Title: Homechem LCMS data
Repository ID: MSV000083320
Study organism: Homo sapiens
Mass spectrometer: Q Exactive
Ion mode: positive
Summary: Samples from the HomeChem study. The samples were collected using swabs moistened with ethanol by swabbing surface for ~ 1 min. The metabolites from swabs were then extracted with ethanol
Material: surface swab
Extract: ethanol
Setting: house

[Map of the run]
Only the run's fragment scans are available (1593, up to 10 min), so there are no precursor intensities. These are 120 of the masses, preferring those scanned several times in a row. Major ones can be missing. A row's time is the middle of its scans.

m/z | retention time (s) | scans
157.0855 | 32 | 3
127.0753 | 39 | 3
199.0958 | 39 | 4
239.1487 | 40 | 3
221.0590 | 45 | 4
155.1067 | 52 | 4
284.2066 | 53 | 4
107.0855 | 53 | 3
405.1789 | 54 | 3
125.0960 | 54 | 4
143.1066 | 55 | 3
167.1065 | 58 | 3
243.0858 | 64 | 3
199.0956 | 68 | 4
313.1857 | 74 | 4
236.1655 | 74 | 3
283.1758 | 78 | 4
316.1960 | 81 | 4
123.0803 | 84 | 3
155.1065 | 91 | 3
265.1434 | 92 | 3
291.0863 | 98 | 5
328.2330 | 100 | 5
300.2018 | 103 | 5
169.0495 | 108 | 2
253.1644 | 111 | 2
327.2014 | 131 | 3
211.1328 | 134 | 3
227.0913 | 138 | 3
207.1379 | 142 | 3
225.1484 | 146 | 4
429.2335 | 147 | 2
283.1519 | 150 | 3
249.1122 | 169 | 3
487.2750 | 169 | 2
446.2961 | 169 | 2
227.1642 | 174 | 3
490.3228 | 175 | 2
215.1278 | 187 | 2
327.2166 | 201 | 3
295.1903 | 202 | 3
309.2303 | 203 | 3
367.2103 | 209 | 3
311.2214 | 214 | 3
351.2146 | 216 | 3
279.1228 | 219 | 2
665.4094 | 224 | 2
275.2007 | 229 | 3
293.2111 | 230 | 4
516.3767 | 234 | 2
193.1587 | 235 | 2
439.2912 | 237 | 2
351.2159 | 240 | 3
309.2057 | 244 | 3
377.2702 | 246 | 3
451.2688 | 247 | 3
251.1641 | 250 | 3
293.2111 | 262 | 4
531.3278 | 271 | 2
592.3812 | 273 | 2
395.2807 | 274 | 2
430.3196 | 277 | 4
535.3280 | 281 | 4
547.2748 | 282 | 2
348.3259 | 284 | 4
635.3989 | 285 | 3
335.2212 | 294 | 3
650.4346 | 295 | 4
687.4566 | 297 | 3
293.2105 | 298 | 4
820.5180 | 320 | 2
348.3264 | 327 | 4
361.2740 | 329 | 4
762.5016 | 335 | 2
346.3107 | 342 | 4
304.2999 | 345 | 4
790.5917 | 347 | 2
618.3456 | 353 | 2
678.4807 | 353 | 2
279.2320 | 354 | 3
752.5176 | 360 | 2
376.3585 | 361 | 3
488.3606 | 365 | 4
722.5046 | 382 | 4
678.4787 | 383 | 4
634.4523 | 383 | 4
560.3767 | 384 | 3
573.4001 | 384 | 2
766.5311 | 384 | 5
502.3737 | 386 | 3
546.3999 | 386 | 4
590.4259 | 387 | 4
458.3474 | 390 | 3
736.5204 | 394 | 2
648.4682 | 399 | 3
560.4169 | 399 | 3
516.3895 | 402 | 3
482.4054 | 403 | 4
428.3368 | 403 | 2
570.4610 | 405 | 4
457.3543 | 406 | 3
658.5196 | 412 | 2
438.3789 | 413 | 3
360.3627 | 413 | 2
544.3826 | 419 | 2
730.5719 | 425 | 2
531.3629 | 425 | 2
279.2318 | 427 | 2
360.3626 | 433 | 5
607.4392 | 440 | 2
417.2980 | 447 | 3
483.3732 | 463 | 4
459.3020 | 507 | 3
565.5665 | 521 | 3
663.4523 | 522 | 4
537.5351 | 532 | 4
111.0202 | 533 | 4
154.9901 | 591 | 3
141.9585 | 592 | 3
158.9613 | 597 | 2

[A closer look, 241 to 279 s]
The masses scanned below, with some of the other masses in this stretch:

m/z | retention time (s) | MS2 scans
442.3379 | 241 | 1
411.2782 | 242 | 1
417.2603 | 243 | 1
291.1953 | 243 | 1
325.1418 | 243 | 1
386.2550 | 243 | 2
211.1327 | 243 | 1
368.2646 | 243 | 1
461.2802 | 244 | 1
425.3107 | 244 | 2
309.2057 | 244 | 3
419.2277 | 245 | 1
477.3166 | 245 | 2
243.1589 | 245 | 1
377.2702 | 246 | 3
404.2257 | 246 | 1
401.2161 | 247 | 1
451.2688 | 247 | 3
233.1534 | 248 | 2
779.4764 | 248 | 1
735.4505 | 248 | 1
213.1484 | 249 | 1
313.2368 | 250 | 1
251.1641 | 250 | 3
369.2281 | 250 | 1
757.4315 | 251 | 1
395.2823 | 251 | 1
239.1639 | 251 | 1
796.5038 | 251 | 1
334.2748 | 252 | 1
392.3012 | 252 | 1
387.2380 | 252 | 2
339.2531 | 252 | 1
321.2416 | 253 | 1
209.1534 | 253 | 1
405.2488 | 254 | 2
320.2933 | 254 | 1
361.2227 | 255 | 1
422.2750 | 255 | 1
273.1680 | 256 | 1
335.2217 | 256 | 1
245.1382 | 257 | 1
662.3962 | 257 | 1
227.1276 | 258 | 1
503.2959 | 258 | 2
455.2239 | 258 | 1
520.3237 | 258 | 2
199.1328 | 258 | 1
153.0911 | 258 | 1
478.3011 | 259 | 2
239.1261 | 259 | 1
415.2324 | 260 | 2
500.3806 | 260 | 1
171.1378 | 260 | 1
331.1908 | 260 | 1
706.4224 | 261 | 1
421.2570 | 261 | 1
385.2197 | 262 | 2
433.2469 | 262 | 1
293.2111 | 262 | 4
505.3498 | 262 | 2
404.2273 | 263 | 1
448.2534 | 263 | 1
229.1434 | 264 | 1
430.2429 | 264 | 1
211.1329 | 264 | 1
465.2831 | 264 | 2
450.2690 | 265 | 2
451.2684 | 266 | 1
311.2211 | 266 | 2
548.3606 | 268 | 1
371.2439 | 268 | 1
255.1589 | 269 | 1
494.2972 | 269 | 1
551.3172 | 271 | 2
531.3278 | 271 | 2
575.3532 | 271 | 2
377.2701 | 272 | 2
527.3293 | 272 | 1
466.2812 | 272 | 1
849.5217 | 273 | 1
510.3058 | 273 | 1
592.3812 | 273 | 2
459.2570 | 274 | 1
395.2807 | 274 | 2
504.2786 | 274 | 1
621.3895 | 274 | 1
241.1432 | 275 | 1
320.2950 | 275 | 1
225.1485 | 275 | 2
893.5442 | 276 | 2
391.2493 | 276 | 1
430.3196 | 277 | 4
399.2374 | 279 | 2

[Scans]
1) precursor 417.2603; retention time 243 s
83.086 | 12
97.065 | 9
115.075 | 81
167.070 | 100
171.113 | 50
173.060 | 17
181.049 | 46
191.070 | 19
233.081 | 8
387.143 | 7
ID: Tentative composition C23H38NaO5+. This ion alone may not settle the call.
Peak assignments:
  83.086: C6H11+
  97.065: C6H9O+
  115.075: C6H11O2+
  167.070: C9H11O3+
  173.060: C11H9O2+
  181.049: C9H9O4+
  191.070: C11H11O3+

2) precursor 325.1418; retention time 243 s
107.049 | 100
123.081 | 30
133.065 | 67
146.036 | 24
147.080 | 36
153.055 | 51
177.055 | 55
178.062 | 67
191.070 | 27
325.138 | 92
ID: By mass alone: 153.055 C8H9O3+, 147.080 C10H11O+, 123.081 C8H11O+, 107.049 C7H7O+. Tentative formulas, best first: C13H26O7P+ 0.09.

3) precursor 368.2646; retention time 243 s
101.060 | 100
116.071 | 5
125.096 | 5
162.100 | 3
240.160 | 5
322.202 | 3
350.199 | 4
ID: Ion C17H38NO7+, likely [M+NH4]+ of C17H34O7; structure open. A better scan would help confirm this.
Peak assignments:
  101.060: C5H9O2+
  125.096: C8H13O+
Ranked candidates for C17H34O7 [M+NH4]+:
  CC(=O)OCC(C)OCC(C)OCC(C)OCC(C)OCC(C)O (in silico) 0.06
  CC(=O)OCCCOCCCOCCCOCCCOCCCO (in silico) 0.04
  CC(=O)OC(C)COC(C)COC(C)COC(C)COC(C)CO (in silico) 0.03
  something else 0.87

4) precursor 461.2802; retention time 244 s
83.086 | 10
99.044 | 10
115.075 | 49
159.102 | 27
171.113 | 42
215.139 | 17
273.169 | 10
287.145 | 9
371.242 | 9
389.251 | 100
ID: By mass alone: 171.113 C8H15N2O2+, 159.102 C8H15O3+, 115.075 C6H11O2+, 99.044 C5H7O2+, 83.086 C6H11+.

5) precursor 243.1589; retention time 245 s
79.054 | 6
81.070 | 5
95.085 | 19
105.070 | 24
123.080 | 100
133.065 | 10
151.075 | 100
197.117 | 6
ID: Ion C13H23O4+, likely [M+H]+ of C13H22O4; structure open.
Peak assignments:
  79.054: C6H7+
  81.070: C6H9+
  95.085: C7H11+
  105.070: C8H9+
  123.080: C8H11O+
  133.065: C9H9O+
  197.117: C11H17O3+ loss of C2H6O

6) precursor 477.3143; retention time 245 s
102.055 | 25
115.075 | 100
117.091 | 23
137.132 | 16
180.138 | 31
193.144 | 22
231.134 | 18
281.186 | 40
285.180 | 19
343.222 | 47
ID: By mass alone: 137.132 C10H17+, 117.091 C6H13O2+, 115.075 C6H11O2+, 102.055 C4H8NO2+.

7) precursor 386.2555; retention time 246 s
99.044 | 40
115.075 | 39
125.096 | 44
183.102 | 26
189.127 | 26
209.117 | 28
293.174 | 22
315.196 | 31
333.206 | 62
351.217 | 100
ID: Tentative composition C20H36NO6+.
Peak assignments:
  99.044: C5H7O2+
  115.075: C6H11O2+
  125.096: C8H13O+
  183.102: C10H15O3+
  189.127: C13H17O+
  209.117: C12H17O3+
  293.174: C17H25O4+
  315.196: C20H27O3+
  333.206: C20H29O4+ loss of 2 H2O + NH3
  351.217: C20H31O5+ loss of H2O + NH3

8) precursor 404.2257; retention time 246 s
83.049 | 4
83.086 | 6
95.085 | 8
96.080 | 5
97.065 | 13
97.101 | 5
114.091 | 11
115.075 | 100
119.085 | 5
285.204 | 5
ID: Tentative composition C17H35NNaO8+. This ion alone may not settle the call.
Peak assignments:
  83.049: C5H7O+
  83.086: C6H11+
  95.085: C7H11+
  96.080: C6H10N+
  97.065: C6H9O+
  97.101: C7H13+
  114.091: C6H12NO+
  115.075: C6H11O2+
  119.085: C9H11+
  285.204: C14H30NaO4+

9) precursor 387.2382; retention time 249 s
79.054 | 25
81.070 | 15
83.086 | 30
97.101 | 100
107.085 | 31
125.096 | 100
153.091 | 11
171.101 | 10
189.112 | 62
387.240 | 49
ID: The ion is C20H35O7+.
Peak assignments:
  79.054: C6H7+
  81.070: C6H9+
  83.086: C6H11+
  97.101: C7H13+
  107.085: C8H11+
  125.096: C8H13O+
  153.091: C9H13O2+
  171.101: C9H15O3+
  189.112: C9H17O4+
  387.240: C20H35O7+ precursor

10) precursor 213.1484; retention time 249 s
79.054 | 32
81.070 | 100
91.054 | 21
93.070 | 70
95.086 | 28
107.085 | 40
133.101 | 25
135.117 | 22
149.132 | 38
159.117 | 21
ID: The ion is C12H21O3+.
Peak assignments:
  79.054: C6H7+
  81.070: C6H9+
  91.054: C7H7+
  93.070: C7H9+
  95.086: C7H11+
  107.085: C8H11+
  133.101: C10H13+
  135.117: C10H15+ loss of C2H6O3
  149.132: C11H17+ loss of CH2O2 + H2O
  159.117: C12H15+ loss of 3 H2O

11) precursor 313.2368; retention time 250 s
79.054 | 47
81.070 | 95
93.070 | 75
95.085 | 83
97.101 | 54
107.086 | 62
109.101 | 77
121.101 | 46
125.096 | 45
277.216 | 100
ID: Level 3: related to FA 18:2;O, with +O (+15.9949 Da). Formula C18H32O4, [M+H]+. The scaffold is a hypothesis.
Peak assignments:
  79.054: C6H7+
  81.070: C6H9+
  93.070: C7H9+
  95.085: C7H11+
  97.101: C7H13+
  107.086: C8H11+
  109.101: C8H13+
  121.101: C9H13+
  125.096: C8H13O+
  277.216: C18H29O2+ loss of 2 H2O

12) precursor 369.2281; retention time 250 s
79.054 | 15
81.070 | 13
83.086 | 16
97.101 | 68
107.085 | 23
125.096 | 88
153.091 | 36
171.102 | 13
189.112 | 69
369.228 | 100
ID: The ion is C20H33O6+.
Peak assignments:
  79.054: C6H7+
  81.070: C6H9+
  83.086: C6H11+
  97.101: C7H13+
  107.085: C8H11+
  125.096: C8H13O+
  153.091: C9H13O2+
  171.102: C9H15O3+
  189.112: C9H17O4+
  369.228: C20H33O6+ precursor

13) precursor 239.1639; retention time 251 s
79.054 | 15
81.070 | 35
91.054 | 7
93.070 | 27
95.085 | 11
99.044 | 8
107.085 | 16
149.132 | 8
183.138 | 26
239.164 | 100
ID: The ion is C14H23O3+.
Peak assignments:
  79.054: C6H7+
  81.070: C6H9+
  91.054: C7H7+
  93.070: C7H9+
  95.085: C7H11+
  99.044: C5H7O2+
  107.085: C8H11+
  149.132: C11H17+ loss of C3H6O3
  183.138: C11H19O2+ loss of C3H4O
  239.164: C14H23O3+ precursor

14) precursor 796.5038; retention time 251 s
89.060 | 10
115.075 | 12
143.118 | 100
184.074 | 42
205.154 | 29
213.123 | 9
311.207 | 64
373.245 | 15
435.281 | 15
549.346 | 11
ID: By mass alone: 143.118 C7H15N2O+, 115.075 C6H11O2+, 89.060 C4H9O2+.

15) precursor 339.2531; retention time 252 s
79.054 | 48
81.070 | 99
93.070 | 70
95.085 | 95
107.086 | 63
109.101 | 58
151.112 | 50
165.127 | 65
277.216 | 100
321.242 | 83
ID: Level 3: related to FA 18:3;O, with +C2H4O (+44.0262 Da). That gives C20H34O4 ([M+H]+). The link is tentative.
Peak assignments:
  79.054: C6H7+
  81.070: C6H9+
  93.070: C7H9+
  95.085: C7H11+
  107.086: C8H11+
  109.101: C8H13+
  151.112: C10H15O+
  165.127: C11H17O+
  277.216: C18H29O2+ loss of C2H6O2
  321.242: C20H33O3+ loss of H2O

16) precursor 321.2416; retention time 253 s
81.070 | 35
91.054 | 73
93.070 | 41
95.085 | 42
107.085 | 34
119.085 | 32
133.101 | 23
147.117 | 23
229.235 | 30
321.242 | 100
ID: Comes out with scan 15, and the two masses fit one molecule, C20H34O4, as [M+H]+ there and [M+H-H2O]+ here. The ion is then C20H33O3+.
Peak assignments:
  81.070: C6H9+
  91.054: C7H7+
  93.070: C7H9+
  95.085: C7H11+
  107.085: C8H11+
  119.085: C9H11+
  133.101: C10H13+
  147.117: C11H15+
  321.242: C20H33O3+ precursor

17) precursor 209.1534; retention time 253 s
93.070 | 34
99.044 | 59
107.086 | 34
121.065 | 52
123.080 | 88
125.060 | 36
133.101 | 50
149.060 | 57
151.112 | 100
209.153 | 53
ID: The ion is C13H21O2+.
Peak assignments:
  93.070: C7H9+
  99.044: C5H7O2+
  107.086: C8H11+
  121.065: C8H9O+ loss of C5H12O
  123.080: C8H11O+ loss of C5H10O
  125.060: C7H9O2+ loss of C6H12
  133.101: C10H13+ loss of C3H8O2
  151.112: C10H15O+ loss of C3H6O
  209.153: C13H21O2+ precursor

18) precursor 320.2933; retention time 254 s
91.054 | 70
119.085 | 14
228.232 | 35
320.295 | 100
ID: The ion is C21H38NO+. Class: Benzene and substituted derivatives.
Peak assignments:
  91.054: C7H7+
  119.085: C9H11+
  228.232: C14H30NO+ loss of C7H8
  320.295: C21H38NO+ precursor
Ranked candidates for C21H38NO [M]+:
  benzyl-(2-hydroxydodecyl)-dimethylazanium, CCCCCCCCCCC(O)C[N+](C)(C)Cc1ccccc1 0.18
  benzyl-(12-hydroxydodecyl)-dimethylazanium, C[N+](C)(CCCCCCCCCCCCO)Cc1ccccc1 0.12
  benzyl-(11-hydroxydodecyl)-dimethylazanium, CC(O)CCCCCCCCCC[N+](C)(C)Cc1ccccc1 0.05
  something else 0.65

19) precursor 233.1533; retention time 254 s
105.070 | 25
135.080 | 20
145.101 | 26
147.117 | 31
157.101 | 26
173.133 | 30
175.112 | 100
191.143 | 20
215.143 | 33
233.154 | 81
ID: The ion is C15H21O2+.
Peak assignments:
  105.070: C8H9+
  135.080: C9H11O+ loss of C6H10O
  145.101: C11H13+ loss of C4H8O2
  147.117: C11H15+ loss of C4H6O2
  157.101: C12H13+ loss of C3H8O2
  173.133: C13H17+ loss of C2H4O2
  175.112: C12H15O+ loss of C3H6O
  191.143: C13H19O+ loss of C2H2O
  215.143: C15H19O+ loss of H2O
  233.154: C15H21O2+ precursor

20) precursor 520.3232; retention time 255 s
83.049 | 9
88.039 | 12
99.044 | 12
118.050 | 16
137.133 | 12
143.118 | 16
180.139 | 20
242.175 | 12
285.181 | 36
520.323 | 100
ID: The ion is C24H46N3O9+. This ion alone may not settle the call.
Peak assignments:
  83.049: C5H7O+
  88.039: C3H6NO2+
  99.044: C5H7O2+
  118.050: C4H8NO3+
  137.133: C10H17+
  143.118: C7H15N2O+
  180.139: C11H18NO+
  242.175: C13H24NO3+
  285.181: C14H25N2O4+
  520.323: C24H46N3O9+ precursor

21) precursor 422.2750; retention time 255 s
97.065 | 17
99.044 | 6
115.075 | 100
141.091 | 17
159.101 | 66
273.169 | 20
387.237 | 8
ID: Ion C20H40NO8+, likely [M+NH4]+ of C20H36O8; structure open.
Peak assignments:
  97.065: C6H9O+
  99.044: C5H7O2+
  115.075: C6H11O2+
  141.091: C8H13O2+
  159.101: C8H15O3+
  273.169: C14H25O5+
  387.237: C20H35O7+ loss of H2O + NH3
Ranked candidates for C20H36O8 [M+NH4]+:
  O=C(CCCCCOC(=O)CCCCCOC(=O)CCCCCO)OCCO 0.14
  O=C(CCCCCO)OCCCCCC(=O)OCCOC(=O)CCCCCO (in silico) 0.05
  something else 0.81

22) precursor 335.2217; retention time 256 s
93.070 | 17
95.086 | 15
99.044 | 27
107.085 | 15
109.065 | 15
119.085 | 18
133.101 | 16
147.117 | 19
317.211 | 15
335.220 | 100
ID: The ion is C20H31O4+.
Peak assignments:
  93.070: C7H9+
  95.086: C7H11+
  99.044: C5H7O2+
  107.085: C8H11+
  109.065: C7H9O+
  119.085: C9H11+
  133.101: C10H13+
  147.117: C11H15+
  317.211: C20H29O3+ loss of H2O
  335.220: C20H31O4+ precursor

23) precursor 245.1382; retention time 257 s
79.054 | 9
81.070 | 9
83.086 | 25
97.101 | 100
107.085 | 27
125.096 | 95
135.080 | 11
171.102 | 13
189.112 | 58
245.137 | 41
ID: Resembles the [M+H]+ spectrum of Diethyl 2-methyl-3-oxosuccinate (CCOC(=O)C(=O)C(C)C(=O)OCC, m/z 203.0914); the precursor differs by +C3H6. Likely C12H20O5, observed as [M+H]+. The scaffold is a hypothesis.
Peak assignments:
  79.054: C6H7+
  81.070: C6H9+
  83.086: C6H11+
  97.101: C7H13+
  107.085: C8H11+
  125.096: C8H13O+
  135.080: C9H11O+
  171.102: C9H15O3+ loss of C3H6O2
  189.112: C9H17O4+ loss of C3H4O
  245.137: C12H21O5+ precursor

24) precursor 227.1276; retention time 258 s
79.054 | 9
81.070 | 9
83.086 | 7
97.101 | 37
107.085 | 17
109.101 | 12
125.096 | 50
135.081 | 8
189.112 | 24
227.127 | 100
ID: Comes out with scan 23, and the two masses fit one molecule, C12H20O5, as [M+H]+ there and [M+H-H2O]+ here. So this ion is probably C12H19O4+.
Peak assignments:
  79.054: C6H7+
  81.070: C6H9+
  83.086: C6H11+
  97.101: C7H13+
  107.085: C8H11+
  109.101: C8H13+
  125.096: C8H13O+
  135.081: C9H11O+ loss of C3H8O3
  189.112: C9H17O4+ loss of C3H2
  227.127: C12H19O4+ precursor

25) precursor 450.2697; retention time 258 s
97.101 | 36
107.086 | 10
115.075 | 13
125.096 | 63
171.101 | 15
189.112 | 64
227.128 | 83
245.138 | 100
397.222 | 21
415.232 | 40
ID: Tentative composition C21H40NO9+.
Peak assignments:
  97.101: C7H13+
  107.086: C8H11+
  115.075: C6H11O2+
  125.096: C8H13O+
  171.101: C9H15O3+
  189.112: C9H17O4+
  227.128: C12H19O4+
  245.138: C12H21O5+
  397.222: C21H33O7+ loss of 2 H2O + NH3
  415.232: C21H35O8+ loss of H2O + NH3

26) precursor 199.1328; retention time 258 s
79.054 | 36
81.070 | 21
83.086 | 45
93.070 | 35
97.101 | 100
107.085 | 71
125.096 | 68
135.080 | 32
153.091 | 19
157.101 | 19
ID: The ion is C11H19O3+.
Peak assignments:
  79.054: C6H7+
  81.070: C6H9+
  83.086: C6H11+
  93.070: C7H9+
  97.101: C7H13+
  107.085: C8H11+ loss of C3H8O3
  125.096: C8H13O+ loss of C3H6O2
  135.080: C9H11O+
  153.091: C9H13O2+ loss of C2H6O
Ranked candidates for C11H20O4 [M+H-H2O]+:
  azelaic acid monoethyl ester, CCOC(=O)CCCCCCCC(=O)O 0.30
  something else 0.70

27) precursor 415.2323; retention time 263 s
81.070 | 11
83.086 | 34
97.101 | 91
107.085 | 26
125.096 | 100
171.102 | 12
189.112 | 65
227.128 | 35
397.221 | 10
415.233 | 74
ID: The ion is C21H35O8+.
Peak assignments:
  81.070: C6H9+
  83.086: C6H11+
  97.101: C7H13+
  107.085: C8H11+
  125.096: C8H13O+
  171.102: C9H15O3+
  189.112: C9H17O4+
  227.128: C12H19O4+
  397.221: C21H33O7+ loss of H2O
  415.233: C21H35O8+ precursor

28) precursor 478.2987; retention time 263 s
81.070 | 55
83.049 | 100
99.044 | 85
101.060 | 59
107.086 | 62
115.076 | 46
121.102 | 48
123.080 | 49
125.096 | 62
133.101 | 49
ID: The ion is C21H45NNaO9+. This ion alone may not settle the call.
Peak assignments:
  81.070: C6H9+
  83.049: C5H7O+
  99.044: C5H7O2+
  101.060: C5H9O2+
  107.086: C8H11+
  115.076: C6H11O2+
  121.102: C9H13+
  123.080: C8H11O+
  125.096: C8H13O+
  133.101: C10H13+

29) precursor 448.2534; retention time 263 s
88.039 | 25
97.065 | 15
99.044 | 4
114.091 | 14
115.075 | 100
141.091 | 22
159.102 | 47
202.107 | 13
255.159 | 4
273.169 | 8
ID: Level 4: C21H38NO9+.
Peak assignments:
  88.039: C3H6NO2+
  97.065: C6H9O+
  99.044: C5H7O2+
  114.091: C6H12NO+
  115.075: C6H11O2+
  141.091: C8H13O2+
  159.102: C8H15O3+
  202.107: C9H16NO4+
  273.169: C14H25O5+

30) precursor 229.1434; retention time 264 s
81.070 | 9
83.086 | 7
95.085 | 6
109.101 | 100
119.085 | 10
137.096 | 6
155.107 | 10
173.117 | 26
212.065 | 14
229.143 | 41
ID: Ion C12H21O4+, likely [M+H]+ of C12H20O4; structure open.
Peak assignments:
  81.070: C6H9+
  83.086: C6H11+
  95.085: C7H11+
  109.101: C8H13+
  119.085: C9H11+
  137.096: C9H13O+ loss of C3H8O3
  155.107: C9H15O2+ loss of C3H6O2
  173.117: C9H17O3+ loss of C3H4O
  229.143: C12H21O4+ precursor

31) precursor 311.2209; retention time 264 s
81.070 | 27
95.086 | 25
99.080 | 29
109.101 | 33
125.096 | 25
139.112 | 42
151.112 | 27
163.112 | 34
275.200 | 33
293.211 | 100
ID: The ion is C18H31O4+. Class: Fatty Acyls.
Peak assignments:
  81.070: C6H9+
  95.086: C7H11+
  99.080: C6H11O+
  109.101: C8H13+
  125.096: C8H13O+
  139.112: C9H15O+
  151.112: C10H15O+
  163.112: C11H15O+
  275.200: C18H27O2+ loss of 2 H2O
  293.211: C18H29O3+ loss of H2O

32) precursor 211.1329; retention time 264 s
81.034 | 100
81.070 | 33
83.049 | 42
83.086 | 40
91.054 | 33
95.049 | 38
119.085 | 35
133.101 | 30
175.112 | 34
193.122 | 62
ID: Comes out with scan 30, and the two masses fit one molecule, C12H20O4, as [M+H]+ there and [M+H-H2O]+ here. The ion is then C12H19O3+.
Peak assignments:
  81.034: C5H5O+
  81.070: C6H9+
  83.049: C5H7O+
  83.086: C6H11+
  91.054: C7H7+
  95.049: C6H7O+
  119.085: C9H11+ loss of C3H8O3
  133.101: C10H13+ loss of C2H6O3
  175.112: C12H15O+ loss of 2 H2O
  193.122: C12H17O2+ loss of H2O

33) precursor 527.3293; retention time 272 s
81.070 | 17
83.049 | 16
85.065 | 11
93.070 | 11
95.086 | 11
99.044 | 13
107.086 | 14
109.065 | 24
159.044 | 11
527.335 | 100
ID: By mass alone: 109.065 C7H9O+, 107.086 C8H11+, 99.044 C5H7O2+, 95.086 C7H11+, 93.070 C7H9+, 85.065 C5H9O+, 83.049 C5H7O+, 81.070 C6H9+. Tentative formulas, best first: C31H47N2O3S+ 0.16.

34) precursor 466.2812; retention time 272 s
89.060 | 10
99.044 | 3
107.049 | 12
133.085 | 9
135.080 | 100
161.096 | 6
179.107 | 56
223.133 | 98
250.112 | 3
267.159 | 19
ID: Ion C25H40NO7+, likely [M+NH4]+ of C25H36O7; structure open. Class: Benzene and substituted derivatives.
Peak assignments:
  107.049: C7H7O+
  135.080: C9H11O+
  161.096: C11H13O+
  179.107: C11H15O2+
  223.133: C13H19O3+
  267.159: C15H23O4+
Ranked candidates for C25H36O7 [M+NH4]+:
  CC(C)(c1ccc(OCCOCCO)cc1)c1ccc(OCCOCCOCCO)cc1 (in silico) 0.21
  something else 0.79

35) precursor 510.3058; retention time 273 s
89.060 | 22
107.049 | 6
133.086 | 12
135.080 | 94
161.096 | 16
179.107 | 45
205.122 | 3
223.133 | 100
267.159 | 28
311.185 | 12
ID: Ion C27H44NO8+, likely [M+NH4]+ of C27H40O8; structure open. Class: Benzene and substituted derivatives.
Peak assignments:
  107.049: C7H7O+
  135.080: C9H11O+
  161.096: C11H13O+
  179.107: C11H15O2+
  223.133: C13H19O3+
  267.159: C15H23O4+
  311.185: C17H27O5+
Ranked candidates for C27H40O8 [M+NH4]+:
  CC(C)(c1ccc(OCCOCCOCCO)cc1)c1ccc(OCCOCCOCCO)cc1 0.25
  CC(C)(c1ccc(OCCOCCO)cc1)c1ccc(OCCOCCOCCOCCO)cc1 (in silico) 0.08
  CCC(c1ccc(OCCOCCOCCO)cc1)c1ccc(OCCOCCOCCO)cc1 0.04
  something else 0.63

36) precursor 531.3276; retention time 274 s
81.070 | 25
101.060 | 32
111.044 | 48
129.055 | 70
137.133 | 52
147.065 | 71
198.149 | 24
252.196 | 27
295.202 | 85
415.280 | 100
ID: Tentative composition C26H47N2O9+.
Peak assignments:
  81.070: C6H9+
  101.060: C5H9O2+
  111.044: C6H7O2+
  129.055: C6H9O3+
  137.133: C10H17+
  147.065: C6H11O4+
  198.149: C11H20NO2+
  252.196: C15H26NO2+
  295.202: C16H27N2O3+
  415.280: C21H39N2O6+

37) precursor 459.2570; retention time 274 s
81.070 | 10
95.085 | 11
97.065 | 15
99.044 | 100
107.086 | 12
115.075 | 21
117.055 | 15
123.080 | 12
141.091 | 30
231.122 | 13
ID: Tentative composition C23H39O9+. A better scan would help confirm this.
Peak assignments:
  81.070: C6H9+
  95.085: C7H11+
  97.065: C6H9O+
  99.044: C5H7O2+
  107.086: C8H11+
  115.075: C6H11O2+
  117.055: C5H9O3+
  123.080: C8H11O+
  141.091: C8H13O2+
  231.122: C11H19O5+

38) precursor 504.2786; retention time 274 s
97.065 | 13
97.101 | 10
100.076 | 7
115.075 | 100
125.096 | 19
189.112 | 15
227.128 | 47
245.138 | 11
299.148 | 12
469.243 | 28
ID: Ion C24H42NO10+, likely [M+NH4]+ of C24H38O10; structure open. A better scan would help confirm this.
Peak assignments:
  97.065: C6H9O+
  97.101: C7H13+
  115.075: C6H11O2+
  125.096: C8H13O+
  189.112: C9H17O4+
  227.128: C12H19O4+
  245.138: C12H21O5+
  299.148: C15H23O6+
  469.243: C24H37O9+ loss of H2O + NH3

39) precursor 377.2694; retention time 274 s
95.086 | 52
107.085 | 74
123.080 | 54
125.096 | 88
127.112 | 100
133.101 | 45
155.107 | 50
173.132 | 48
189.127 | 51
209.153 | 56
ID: Tentative formulas, best first: C23H37O4+ 0.90. Under C23H37O4+: peaks explained: 209.153 C13H21O2+, 189.127 C13H17O+, 173.132 C13H17+, 155.107 C9H15O2+, 133.101 C10H13+, 127.112 C8H15O+, 125.096 C8H13O+, 123.080 C8H11O+, 107.085 C8H11+, 95.086 C7H11+. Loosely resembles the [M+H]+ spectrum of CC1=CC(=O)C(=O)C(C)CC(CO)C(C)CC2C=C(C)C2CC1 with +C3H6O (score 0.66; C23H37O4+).

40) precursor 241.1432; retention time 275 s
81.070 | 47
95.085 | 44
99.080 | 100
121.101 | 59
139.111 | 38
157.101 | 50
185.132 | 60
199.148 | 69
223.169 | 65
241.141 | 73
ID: Tentative composition C13H21O4+. A better scan would help confirm this.
Peak assignments:
  81.070: C6H9+
  95.085: C7H11+
  99.080: C6H11O+
  121.101: C9H13+
  139.111: C9H15O+
  157.101: C12H13+
  241.141: C13H21O4+ precursor

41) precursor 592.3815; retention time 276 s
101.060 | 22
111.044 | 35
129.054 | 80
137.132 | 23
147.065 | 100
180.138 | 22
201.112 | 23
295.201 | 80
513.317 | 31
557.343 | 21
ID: Tentative composition C28H54N3O10+. This ion alone may not settle the call.
Peak assignments:
  101.060: C5H9O2+
  111.044: C6H7O2+
  129.054: C6H9O3+
  137.132: C10H17+
  147.065: C6H11O4+
  180.138: C11H18NO+
  201.112: C10H17O4+
  295.201: C16H27N2O3+
  513.317: C26H45N2O8+
  557.343: C28H49N2O9+ loss of H2O + NH3

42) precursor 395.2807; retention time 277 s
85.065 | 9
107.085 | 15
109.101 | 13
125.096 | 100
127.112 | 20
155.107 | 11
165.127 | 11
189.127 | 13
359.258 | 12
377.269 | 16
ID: Precursor loses H2O to 377.269, 2 H2O to 359.258. By mass alone: 165.127 C11H17O+, 155.107 C9H15O2+, 127.112 C8H15O+, 125.096 C8H13O+, 109.101 C8H13+, 107.085 C8H11+, 85.065 C5H9O+. Tentative formulas, best first: C24H35N4O+ 0.45. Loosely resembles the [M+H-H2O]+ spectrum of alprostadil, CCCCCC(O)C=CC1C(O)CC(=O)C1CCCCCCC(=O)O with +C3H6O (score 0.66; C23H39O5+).

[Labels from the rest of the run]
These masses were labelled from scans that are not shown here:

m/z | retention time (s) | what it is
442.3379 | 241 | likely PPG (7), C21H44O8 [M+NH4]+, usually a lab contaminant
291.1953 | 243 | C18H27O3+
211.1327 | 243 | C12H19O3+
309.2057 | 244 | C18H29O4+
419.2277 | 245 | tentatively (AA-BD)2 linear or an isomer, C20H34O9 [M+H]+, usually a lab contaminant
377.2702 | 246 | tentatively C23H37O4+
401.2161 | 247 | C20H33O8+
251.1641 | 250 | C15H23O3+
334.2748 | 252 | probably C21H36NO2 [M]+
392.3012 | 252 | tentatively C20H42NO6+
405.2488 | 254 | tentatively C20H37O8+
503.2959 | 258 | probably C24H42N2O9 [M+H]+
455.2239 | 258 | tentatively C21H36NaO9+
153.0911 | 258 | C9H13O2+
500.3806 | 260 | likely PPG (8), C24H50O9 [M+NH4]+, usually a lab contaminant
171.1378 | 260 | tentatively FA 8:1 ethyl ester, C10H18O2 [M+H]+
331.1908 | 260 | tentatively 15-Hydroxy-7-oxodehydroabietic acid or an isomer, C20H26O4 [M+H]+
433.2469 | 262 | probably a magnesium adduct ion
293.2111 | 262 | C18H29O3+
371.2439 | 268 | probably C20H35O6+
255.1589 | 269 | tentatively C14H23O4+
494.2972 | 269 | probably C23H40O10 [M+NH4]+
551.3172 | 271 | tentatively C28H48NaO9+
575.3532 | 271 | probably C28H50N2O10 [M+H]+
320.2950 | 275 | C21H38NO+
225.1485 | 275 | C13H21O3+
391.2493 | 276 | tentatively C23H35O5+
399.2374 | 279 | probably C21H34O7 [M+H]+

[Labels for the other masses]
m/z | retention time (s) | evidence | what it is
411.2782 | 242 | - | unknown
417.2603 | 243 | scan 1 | tentatively C23H38NaO5+
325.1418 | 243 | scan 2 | unknown
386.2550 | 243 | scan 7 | tentatively C20H36NO6+
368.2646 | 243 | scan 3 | probably C17H34O7 [M+NH4]+
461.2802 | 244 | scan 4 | unknown
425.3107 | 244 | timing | probably [M+H]+ of the molecule that gives 442.3379 (likely PPG (7)), usually a lab contaminant
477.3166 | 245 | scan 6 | unknown
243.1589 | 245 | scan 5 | probably C13H22O4 [M+H]+
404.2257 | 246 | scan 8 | tentatively C17H35NNaO8+
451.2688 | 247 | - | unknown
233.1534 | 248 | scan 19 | C15H21O2+
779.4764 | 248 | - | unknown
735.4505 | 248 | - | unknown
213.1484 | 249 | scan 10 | C12H21O3+
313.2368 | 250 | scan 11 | probably C18H32O4 [M+H]+
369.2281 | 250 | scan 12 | C20H33O6+
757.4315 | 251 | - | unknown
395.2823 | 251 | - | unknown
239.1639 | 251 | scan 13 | C14H23O3+
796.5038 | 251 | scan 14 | unknown
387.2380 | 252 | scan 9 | C20H35O7+
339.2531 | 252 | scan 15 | probably C20H34O4 [M+H]+
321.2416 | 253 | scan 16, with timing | probably [M+H-H2O]+ of the molecule that gives 339.2531 (C20H34O4)
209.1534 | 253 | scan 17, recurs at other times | C13H21O2+ (perhaps background, or a peak's tail)
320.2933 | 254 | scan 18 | C21H38NO+
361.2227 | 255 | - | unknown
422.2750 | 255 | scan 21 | probably C20H36O8 [M+NH4]+
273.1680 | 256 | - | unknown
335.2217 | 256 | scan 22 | C20H31O4+
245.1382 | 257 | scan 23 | probably C12H20O5 [M+H]+
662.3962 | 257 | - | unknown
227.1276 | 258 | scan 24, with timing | probably [M+H-H2O]+ of the molecule that gives 245.1382 (C12H20O5)
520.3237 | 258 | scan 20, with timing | probably [M+NH4]+ of the molecule that gives 503.2959 (C24H42N2O9)
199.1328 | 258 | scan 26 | C11H19O3+
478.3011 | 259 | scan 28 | probably C21H45NNaO9+
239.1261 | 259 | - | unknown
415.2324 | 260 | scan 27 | C21H35O8+
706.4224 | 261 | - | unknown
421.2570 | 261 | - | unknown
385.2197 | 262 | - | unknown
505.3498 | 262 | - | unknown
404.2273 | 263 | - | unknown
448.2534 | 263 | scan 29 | C21H38NO9+
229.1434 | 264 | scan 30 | probably C12H20O4 [M+H]+
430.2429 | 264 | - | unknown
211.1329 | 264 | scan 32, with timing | probably [M+H-H2O]+ of the molecule that gives 229.1434 (C12H20O4)
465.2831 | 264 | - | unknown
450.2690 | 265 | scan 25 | tentatively C21H40NO9+
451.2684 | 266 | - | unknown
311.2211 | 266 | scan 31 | C18H31O4+
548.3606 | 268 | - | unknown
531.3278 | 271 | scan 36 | tentatively C26H47N2O9+
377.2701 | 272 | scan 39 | unknown
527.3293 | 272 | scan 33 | unknown
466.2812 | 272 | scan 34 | probably C25H36O7 [M+NH4]+
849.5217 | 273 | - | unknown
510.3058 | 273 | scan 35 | probably C27H40O8 [M+NH4]+
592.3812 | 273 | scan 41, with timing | probably [M+NH4]+ of the molecule that gives 575.3532 (C28H50N2O10)
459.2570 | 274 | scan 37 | tentatively C23H39O9+
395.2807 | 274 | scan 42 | unknown
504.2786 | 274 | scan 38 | probably C24H38O10 [M+NH4]+
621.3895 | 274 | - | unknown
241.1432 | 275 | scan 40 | tentatively C13H21O4+
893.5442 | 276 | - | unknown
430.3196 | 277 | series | likely a PEG-type polymer or detergent, one of a series 44.026 Da apart in neutral mass

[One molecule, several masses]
- At 241 s, 2 masses probably come from one molecule, likely PPG (7) (C21H44O8), usually a lab contaminant: 442.3379 [M+NH4]+ and 425.3107 [M+H]+.
- At 252 s, 2 masses probably come from one molecule, C20H34O4: 339.2531 [M+H]+ and 321.2416 [M+H-H2O]+.
- At 257 s, 2 masses probably come from one molecule, C12H20O5: 245.1382 [M+H]+ and 227.1276 [M+H-H2O]+.
- At 258 s, 2 masses probably come from one molecule, C24H42N2O9: 503.2959 [M+H]+ and 520.3237 [M+NH4]+.
- At 264 s, 2 masses probably come from one molecule, C12H20O4: 229.1434 [M+H]+ and 211.1329 [M+H-H2O]+.
- At 271 s, 2 masses probably come from one molecule, C28H50N2O10: 575.3532 [M+H]+ and 592.3812 [M+NH4]+.